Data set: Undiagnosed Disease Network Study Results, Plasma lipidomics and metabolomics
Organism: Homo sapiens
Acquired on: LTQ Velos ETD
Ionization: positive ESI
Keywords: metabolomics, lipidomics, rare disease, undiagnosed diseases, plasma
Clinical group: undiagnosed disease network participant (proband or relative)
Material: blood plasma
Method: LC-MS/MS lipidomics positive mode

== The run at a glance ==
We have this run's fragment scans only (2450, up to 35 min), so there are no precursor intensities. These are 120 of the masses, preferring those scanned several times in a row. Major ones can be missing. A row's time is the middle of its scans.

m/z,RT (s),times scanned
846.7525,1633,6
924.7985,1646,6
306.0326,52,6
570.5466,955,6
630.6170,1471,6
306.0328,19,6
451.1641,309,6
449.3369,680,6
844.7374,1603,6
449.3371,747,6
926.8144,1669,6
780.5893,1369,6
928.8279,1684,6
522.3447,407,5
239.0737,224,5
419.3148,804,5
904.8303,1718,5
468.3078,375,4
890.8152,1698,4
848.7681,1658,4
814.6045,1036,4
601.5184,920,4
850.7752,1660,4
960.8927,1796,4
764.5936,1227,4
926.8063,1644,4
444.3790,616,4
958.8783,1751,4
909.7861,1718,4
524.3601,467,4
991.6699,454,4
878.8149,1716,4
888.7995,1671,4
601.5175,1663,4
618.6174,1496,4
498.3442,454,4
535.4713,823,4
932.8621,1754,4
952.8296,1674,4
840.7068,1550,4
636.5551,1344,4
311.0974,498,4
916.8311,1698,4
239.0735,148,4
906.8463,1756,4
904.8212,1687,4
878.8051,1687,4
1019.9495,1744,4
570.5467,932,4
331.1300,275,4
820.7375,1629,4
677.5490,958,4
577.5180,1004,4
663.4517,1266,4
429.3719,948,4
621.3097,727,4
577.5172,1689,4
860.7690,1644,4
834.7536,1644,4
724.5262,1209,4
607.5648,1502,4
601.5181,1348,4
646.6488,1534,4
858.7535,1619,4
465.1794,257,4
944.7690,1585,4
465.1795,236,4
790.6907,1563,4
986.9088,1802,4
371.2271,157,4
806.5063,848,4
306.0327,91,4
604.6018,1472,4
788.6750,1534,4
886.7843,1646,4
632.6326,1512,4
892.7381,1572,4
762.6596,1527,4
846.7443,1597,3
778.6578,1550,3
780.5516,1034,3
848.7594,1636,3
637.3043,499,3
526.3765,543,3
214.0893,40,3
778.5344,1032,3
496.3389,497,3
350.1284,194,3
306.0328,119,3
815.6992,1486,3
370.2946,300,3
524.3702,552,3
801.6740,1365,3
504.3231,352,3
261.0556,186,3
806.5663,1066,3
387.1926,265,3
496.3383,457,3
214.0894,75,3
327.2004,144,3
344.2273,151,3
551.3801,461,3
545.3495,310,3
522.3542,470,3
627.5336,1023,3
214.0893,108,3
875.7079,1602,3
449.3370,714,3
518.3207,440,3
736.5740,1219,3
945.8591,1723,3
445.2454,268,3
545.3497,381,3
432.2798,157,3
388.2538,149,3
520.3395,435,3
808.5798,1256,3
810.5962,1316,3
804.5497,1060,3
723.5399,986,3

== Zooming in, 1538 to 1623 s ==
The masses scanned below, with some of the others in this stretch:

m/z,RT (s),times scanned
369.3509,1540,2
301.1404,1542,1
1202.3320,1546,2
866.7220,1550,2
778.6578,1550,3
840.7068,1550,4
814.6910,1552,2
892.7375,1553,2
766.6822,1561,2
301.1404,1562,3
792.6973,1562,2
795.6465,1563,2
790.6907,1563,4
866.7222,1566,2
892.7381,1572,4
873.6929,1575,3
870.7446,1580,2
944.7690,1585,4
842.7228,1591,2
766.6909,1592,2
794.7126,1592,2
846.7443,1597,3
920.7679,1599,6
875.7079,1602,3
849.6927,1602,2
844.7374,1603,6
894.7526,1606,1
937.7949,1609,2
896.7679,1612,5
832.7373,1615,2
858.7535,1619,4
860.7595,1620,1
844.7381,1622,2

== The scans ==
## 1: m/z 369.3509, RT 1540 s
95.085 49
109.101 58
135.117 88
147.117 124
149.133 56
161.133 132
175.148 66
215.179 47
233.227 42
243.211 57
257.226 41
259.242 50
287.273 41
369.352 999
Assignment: The ion is C27H45+. Possibly formed in the source. (p = 1.00).
Peaks: 95.085: C7H11+ | 109.101: C8H13+ | 135.117: C10H15+ | 147.117: C11H15+ | 149.133: C11H17+ | 161.133: C12H17+ | 175.148: C13H19+ (C14H26 lost) | 215.179: C16H23+ (C11H22 lost) | 233.227: C17H29+ (C10H16 lost) | 243.211: C18H27+ (C9H18 lost) | 257.226: C19H29+ (C8H16 lost) | 259.242: C19H31+ (C8H14 lost) | 287.273: C21H35+ (C6H10 lost) | 369.352: C27H45+ (precursor)

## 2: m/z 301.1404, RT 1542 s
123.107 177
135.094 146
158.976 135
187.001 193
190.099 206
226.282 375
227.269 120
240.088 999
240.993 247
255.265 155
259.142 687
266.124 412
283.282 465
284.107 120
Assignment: Best ion formula, uncertain: C16H22NaO4+. This scan alone may not settle the call.

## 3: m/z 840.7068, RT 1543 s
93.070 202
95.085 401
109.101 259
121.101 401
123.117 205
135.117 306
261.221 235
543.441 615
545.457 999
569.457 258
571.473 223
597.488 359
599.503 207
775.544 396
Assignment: Lipid: TG 50:6 (C53H90O6, [M+NH4]+).
Peaks: 93.070: C7H9+ | 95.085: C7H11+ | 109.101: C8H13+ | 121.101: C9H13+ | 123.117: C9H15+ | 135.117: C10H15+ | 261.221: C18H29O+ | 543.441: C35H59O4+ | 545.457: C35H61O4+ | 569.457: C37H61O4+ | 571.473: C37H63O4+ | 597.488: C39H65O4+ | 599.503: C39H67O4+

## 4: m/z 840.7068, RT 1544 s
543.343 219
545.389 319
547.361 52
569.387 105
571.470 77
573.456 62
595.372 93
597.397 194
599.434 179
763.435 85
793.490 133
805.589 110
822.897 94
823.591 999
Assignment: The ion is C53H94NO6+. This scan alone may not settle the call. Some main peaks are unassigned, so the spectrum may be mixed.

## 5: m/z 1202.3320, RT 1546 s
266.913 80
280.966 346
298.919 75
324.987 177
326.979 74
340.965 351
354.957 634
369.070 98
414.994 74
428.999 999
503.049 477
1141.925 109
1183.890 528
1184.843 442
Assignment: Reads as siloxane background ion. This scan alone may not settle the call. (p = 0.93)

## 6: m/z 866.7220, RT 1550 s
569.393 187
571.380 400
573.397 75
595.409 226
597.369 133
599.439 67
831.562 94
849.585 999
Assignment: Best ion formula, uncertain: C55H96NO6+. Some main peaks are unassigned, so the spectrum may be mixed.

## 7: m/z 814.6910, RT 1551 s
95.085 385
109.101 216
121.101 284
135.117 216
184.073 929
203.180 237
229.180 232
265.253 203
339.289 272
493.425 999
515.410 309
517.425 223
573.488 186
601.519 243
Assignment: [M+NH4]+ of TG 48:5, C51H88O6 (rule-based lipid annotation).
Peaks: 95.085: C7H11+ | 109.101: C8H13+ | 121.101: C9H13+ | 135.117: C10H15+ | 203.180: C15H23+ | 229.180: C13H25O3+ | 265.253: C18H33O+ | 339.289: C21H39O3+ | 493.425: C31H57O4+ | 515.410: C33H55O4+ | 517.425: C33H57O4+ | 573.488: C37H65O4+ | 601.519: C39H69O4+

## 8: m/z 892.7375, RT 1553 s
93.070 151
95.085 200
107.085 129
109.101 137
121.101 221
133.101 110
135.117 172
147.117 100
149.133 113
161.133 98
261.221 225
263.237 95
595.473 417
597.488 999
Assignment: [M+NH4]+ of TG 54:8, C57H94O6 (rule-based lipid annotation).
Peaks: 93.070: C7H9+ | 95.085: C7H11+ | 107.085: C8H11+ | 109.101: C8H13+ | 121.101: C9H13+ | 133.101: C10H13+ | 135.117: C10H15+ | 147.117: C11H15+ | 149.133: C11H17+ | 161.133: C12H17+ | 261.221: C18H29O+ | 263.237: C18H31O+ | 595.473: C39H63O4+ | 597.488: C39H65O4+

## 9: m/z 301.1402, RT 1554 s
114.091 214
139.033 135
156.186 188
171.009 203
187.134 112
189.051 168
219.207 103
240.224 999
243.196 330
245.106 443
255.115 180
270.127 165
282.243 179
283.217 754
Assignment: Best ion formula, uncertain: C16H22NaO4+. This scan alone may not settle the call.

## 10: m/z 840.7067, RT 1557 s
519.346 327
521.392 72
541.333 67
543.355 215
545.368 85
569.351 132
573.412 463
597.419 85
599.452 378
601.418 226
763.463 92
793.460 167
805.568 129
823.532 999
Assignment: Best ion formula, uncertain: C53H94NO6+. Some main peaks are unassigned, so the spectrum may be mixed.

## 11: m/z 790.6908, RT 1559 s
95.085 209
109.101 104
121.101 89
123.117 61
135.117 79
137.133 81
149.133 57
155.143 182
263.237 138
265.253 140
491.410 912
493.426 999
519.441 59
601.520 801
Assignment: triacylglycerol; TG 46:3; C49H88O6; [M+NH4]+. Sum composition; the individual chains are not resolved.
Peaks: 95.085: C7H11+ | 109.101: C8H13+ | 121.101: C9H13+ | 123.117: C9H15+ | 135.117: C10H15+ | 137.133: C10H17+ | 149.133: C11H17+ | 155.143: C10H19O+ | 263.237: C18H31O+ | 265.253: C18H33O+ | 491.410: C31H55O4+ | 493.426: C31H57O4+ | 519.441: C33H59O4+ | 601.520: C39H69O4+ (C10H23NO2 lost)

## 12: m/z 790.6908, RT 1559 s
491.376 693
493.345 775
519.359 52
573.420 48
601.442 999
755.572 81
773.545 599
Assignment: The ion is C49H92NO6+. This scan alone may not settle the call. Some main peaks are unassigned, so the spectrum may be mixed.

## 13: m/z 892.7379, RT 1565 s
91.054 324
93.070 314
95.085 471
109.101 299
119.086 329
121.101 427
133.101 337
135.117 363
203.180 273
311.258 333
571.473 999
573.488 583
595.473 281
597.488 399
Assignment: [M+NH4]+ of TG 54:8, C57H94O6 (rule-based lipid annotation).
Peaks: 91.054: C7H7+ | 93.070: C7H9+ | 95.085: C7H11+ | 109.101: C8H13+ | 119.086: C9H11+ | 121.101: C9H13+ | 133.101: C10H13+ | 135.117: C10H15+ | 203.180: C15H23+ | 311.258: C19H35O3+ | 571.473: C37H63O4+ | 573.488: C37H65O4+ | 595.473: C39H63O4+ | 597.488: C39H65O4+

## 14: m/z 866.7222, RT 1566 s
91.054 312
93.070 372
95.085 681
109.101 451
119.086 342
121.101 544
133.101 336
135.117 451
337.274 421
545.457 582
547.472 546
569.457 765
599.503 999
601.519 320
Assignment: Level 3: TG 52:7 | C55H92O6 | [M+NH4]+.
Peaks: 91.054: C7H7+ | 93.070: C7H9+ | 95.085: C7H11+ | 109.101: C8H13+ | 119.086: C9H11+ | 121.101: C9H13+ | 133.101: C10H13+ | 135.117: C10H15+ | 337.274: C21H37O3+ | 545.457: C35H61O4+ | 547.472: C35H63O4+ | 569.457: C37H61O4+ | 599.503: C39H67O4+ | 601.519: C39H69O4+

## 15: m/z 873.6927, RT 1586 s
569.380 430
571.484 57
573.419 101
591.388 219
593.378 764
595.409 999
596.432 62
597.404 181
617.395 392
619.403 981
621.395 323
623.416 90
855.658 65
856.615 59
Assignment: Best ion formula, uncertain: C55H94NaO6+. This scan alone may not settle the call.

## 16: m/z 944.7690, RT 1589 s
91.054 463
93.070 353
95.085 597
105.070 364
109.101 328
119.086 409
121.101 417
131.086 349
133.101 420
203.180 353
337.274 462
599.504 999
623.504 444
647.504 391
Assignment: Level 3: TG 58:10 | C61H98O6 | [M+NH4]+. Sum composition; the individual chains are not resolved.
Peaks: 91.054: C7H7+ | 93.070: C7H9+ | 95.085: C7H11+ | 105.070: C8H9+ | 109.101: C8H13+ | 119.086: C9H11+ | 121.101: C9H13+ | 131.086: C10H11+ | 133.101: C10H13+ | 203.180: C15H23+ | 337.274: C21H37O3+ | 599.504: C39H67O4+ | 623.504: C41H67O4+ | 647.504: C43H67O4+

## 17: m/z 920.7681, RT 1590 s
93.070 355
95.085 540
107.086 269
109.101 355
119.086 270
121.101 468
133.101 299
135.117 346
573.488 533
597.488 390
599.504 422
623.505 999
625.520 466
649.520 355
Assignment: [M+NH4]+ of TG 56:8, C59H98O6 (rule-based lipid annotation).
Peaks: 93.070: C7H9+ | 95.085: C7H11+ | 107.086: C8H11+ | 109.101: C8H13+ | 119.086: C9H11+ | 121.101: C9H13+ | 133.101: C10H13+ | 135.117: C10H15+ | 573.488: C37H65O4+ | 597.488: C39H65O4+ | 599.504: C39H67O4+ | 623.505: C41H67O4+ | 625.520: C41H69O4+ | 649.520: C43H69O4+

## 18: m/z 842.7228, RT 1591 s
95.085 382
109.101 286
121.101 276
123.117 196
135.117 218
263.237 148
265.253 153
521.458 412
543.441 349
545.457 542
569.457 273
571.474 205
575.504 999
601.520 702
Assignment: Level 3: TG 50:5 | C53H92O6 | [M+NH4]+.
Peaks: 95.085: C7H11+ | 109.101: C8H13+ | 121.101: C9H13+ | 123.117: C9H15+ | 135.117: C10H15+ | 263.237: C18H31O+ | 265.253: C18H33O+ | 521.458: C33H61O4+ | 543.441: C35H59O4+ | 545.457: C35H61O4+ | 569.457: C37H61O4+ | 571.474: C37H63O4+ | 575.504: C37H67O4+ | 601.520: C39H69O4+

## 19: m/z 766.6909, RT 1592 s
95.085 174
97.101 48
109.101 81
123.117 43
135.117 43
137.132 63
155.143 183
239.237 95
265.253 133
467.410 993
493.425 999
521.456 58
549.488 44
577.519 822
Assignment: triacylglycerol; TG 44:1; C47H88O6; [M+NH4]+.
Peaks: 95.085: C7H11+ | 97.101: C7H13+ | 109.101: C8H13+ | 123.117: C9H15+ | 135.117: C10H15+ | 137.132: C10H17+ | 155.143: C10H19O+ | 239.237: C16H31O+ | 265.253: C18H33O+ | 467.410: C29H55O4+ | 493.425: C31H57O4+ | 521.456: C33H61O4+ | 549.488: C35H65O4+ | 577.519: C37H69O4+ (C10H23NO2 lost)

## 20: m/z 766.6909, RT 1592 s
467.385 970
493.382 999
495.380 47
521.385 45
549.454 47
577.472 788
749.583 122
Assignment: Best ion formula, uncertain: C47H92NO6+. This scan alone may not settle the call. Some main peaks are unassigned, so the spectrum may be mixed.

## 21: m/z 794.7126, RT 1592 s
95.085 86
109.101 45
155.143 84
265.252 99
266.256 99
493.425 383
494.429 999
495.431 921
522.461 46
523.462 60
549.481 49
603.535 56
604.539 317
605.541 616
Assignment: Best ion formula, uncertain: C49H94NO6+. The selected precursor is its M+2 isotope peak.

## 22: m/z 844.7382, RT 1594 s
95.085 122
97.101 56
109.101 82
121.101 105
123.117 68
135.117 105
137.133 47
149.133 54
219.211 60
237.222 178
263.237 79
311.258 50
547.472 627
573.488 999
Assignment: [M+NH4]+ of TG 50:4, C53H94O6 (rule-based lipid annotation).
Peaks: 95.085: C7H11+ | 97.101: C7H13+ | 109.101: C8H13+ | 121.101: C9H13+ | 123.117: C9H15+ | 135.117: C10H15+ | 137.133: C10H17+ | 149.133: C11H17+ | 219.211: C16H27+ | 237.222: C16H29O+ | 263.237: C18H31O+ | 311.258: C19H35O3+ | 547.472: C35H63O4+ | 573.488: C37H65O4+

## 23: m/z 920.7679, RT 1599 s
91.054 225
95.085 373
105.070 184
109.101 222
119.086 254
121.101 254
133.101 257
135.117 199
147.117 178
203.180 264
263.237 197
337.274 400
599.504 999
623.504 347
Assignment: [M+NH4]+ of TG 56:8, C59H98O6 (rule-based lipid annotation). Only the total of carbons and double bonds is known.
Peaks: 91.054: C7H7+ | 95.085: C7H11+ | 105.070: C8H9+ | 109.101: C8H13+ | 119.086: C9H11+ | 121.101: C9H13+ | 133.101: C10H13+ | 135.117: C10H15+ | 147.117: C11H15+ | 203.180: C15H23+ | 263.237: C18H31O+ | 337.274: C21H37O3+ | 599.504: C39H67O4+ | 623.504: C41H67O4+

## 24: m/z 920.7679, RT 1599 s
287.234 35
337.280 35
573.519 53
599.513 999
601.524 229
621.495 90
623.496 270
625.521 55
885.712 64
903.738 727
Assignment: The ion is C59H102NO6+. (p = 1.00).
Peaks: 601.524: C42H67NO+• | 625.521: C41H69O4+

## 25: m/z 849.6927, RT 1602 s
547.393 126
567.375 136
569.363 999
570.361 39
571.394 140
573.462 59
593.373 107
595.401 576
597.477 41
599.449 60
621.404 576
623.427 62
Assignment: Appears at about the same time as scan 22, and the two masses fit one molecule, C53H94O6, as [M+NH4]+ there and [M+Na]+ here. That would make the ion C53H94NaO6+.

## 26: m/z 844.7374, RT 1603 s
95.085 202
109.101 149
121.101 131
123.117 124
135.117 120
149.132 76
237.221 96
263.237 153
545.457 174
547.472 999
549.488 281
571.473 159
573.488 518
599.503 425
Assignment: [M+NH4]+ of TG 50:4, C53H94O6 (rule-based lipid annotation).
Peaks: 95.085: C7H11+ | 109.101: C8H13+ | 121.101: C9H13+ | 123.117: C9H15+ | 135.117: C10H15+ | 149.132: C11H17+ | 237.221: C16H29O+ | 263.237: C18H31O+ | 545.457: C35H61O4+ | 547.472: C35H63O4+ | 549.488: C35H65O4+ | 571.473: C37H63O4+ | 573.488: C37H65O4+ | 599.503: C39H67O4+

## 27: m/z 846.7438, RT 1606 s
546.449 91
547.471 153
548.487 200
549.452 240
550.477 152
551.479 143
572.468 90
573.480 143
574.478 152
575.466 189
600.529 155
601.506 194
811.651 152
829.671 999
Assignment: Best ion formula, uncertain: C53H98NO6+. The selected precursor is its M+2 isotope peak.

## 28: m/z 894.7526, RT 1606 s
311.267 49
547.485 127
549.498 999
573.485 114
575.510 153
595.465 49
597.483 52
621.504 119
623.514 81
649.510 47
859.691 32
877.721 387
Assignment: The ion is C57H100NO6+.

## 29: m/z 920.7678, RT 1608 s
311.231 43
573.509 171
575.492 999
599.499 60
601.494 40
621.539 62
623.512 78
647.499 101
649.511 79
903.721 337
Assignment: Best ion formula, uncertain: C59H102NO6+. (p = 0.86).
Peaks: 573.509: C34H69O6+ | 575.492: C36H65NO4+•

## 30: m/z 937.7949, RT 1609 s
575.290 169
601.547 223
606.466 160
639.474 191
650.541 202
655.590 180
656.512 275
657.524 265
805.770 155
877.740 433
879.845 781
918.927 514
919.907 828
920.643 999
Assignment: Best ion formula, uncertain: C59H105N2O6+. Another ion of the same compound would help confirm this.

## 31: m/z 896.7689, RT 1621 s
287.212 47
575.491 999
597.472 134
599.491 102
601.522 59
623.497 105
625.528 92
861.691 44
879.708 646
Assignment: The ion is C57H102NO6+. (p = 1.00).
Peaks: 575.491: C36H65NO4+• | 599.491: C38H65NO4+•

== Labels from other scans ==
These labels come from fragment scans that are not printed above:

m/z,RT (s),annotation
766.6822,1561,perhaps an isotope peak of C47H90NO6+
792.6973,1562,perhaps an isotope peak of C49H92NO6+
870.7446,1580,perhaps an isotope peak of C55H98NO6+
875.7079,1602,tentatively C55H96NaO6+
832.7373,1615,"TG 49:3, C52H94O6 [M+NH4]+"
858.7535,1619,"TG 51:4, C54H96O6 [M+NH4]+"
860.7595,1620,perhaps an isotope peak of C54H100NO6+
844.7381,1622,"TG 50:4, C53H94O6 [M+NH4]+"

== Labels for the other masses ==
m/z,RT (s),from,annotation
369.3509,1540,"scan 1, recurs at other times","C27H45+ (perhaps background, or a peak's tail)"
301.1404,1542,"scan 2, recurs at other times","tentatively C16H22NaO4+ (perhaps background, or a peak's tail)"
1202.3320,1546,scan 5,probably a siloxane background ion
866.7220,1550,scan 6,tentatively C55H96NO6+ (the spectrum may be mixed)
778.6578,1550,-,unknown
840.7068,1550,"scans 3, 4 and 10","TG 50:6, C53H90O6 [M+NH4]+"
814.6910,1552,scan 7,"TG 48:5, C51H88O6 [M+NH4]+"
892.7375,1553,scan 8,"TG 54:8, C57H94O6 [M+NH4]+"
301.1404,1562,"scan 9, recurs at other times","tentatively C16H22NaO4+ (perhaps background, or a peak's tail)"
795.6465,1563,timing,probably [M+Na]+ of the molecule that gives 790.6907 (TG 46:3)
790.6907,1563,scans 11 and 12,"TG 46:3, C49H88O6 [M+NH4]+"
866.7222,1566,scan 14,"TG 52:7, C55H92O6 [M+NH4]+"
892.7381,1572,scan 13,"TG 54:8, C57H94O6 [M+NH4]+"
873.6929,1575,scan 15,tentatively C55H94NaO6+
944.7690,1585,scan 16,"TG 58:10, C61H98O6 [M+NH4]+"
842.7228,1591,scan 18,"TG 50:5, C53H92O6 [M+NH4]+"
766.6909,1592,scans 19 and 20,"TG 44:1, C47H88O6 [M+NH4]+"
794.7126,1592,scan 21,perhaps an isotope peak of C49H94NO6+
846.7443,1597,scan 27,perhaps an isotope peak of C53H98NO6+
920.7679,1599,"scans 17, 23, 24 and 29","TG 56:8, C59H98O6 [M+NH4]+"
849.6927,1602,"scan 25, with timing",probably [M+Na]+ of the molecule that gives 844.7374 (TG 50:4)
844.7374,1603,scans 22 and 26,"TG 50:4, C53H94O6 [M+NH4]+"
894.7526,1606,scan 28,probably C57H100NO6+
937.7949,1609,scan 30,tentatively C59H105N2O6+
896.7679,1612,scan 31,C57H102NO6+

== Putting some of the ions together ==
- At 1563 s, 2 masses probably come from one molecule, TG 46:3 (C49H88O6): 790.6907 [M+NH4]+ and 795.6465 [M+Na]+.
- At 1603 s, 2 masses probably come from one molecule, TG 50:4 (C53H94O6): 844.7374 [M+NH4]+ and 849.6927 [M+Na]+.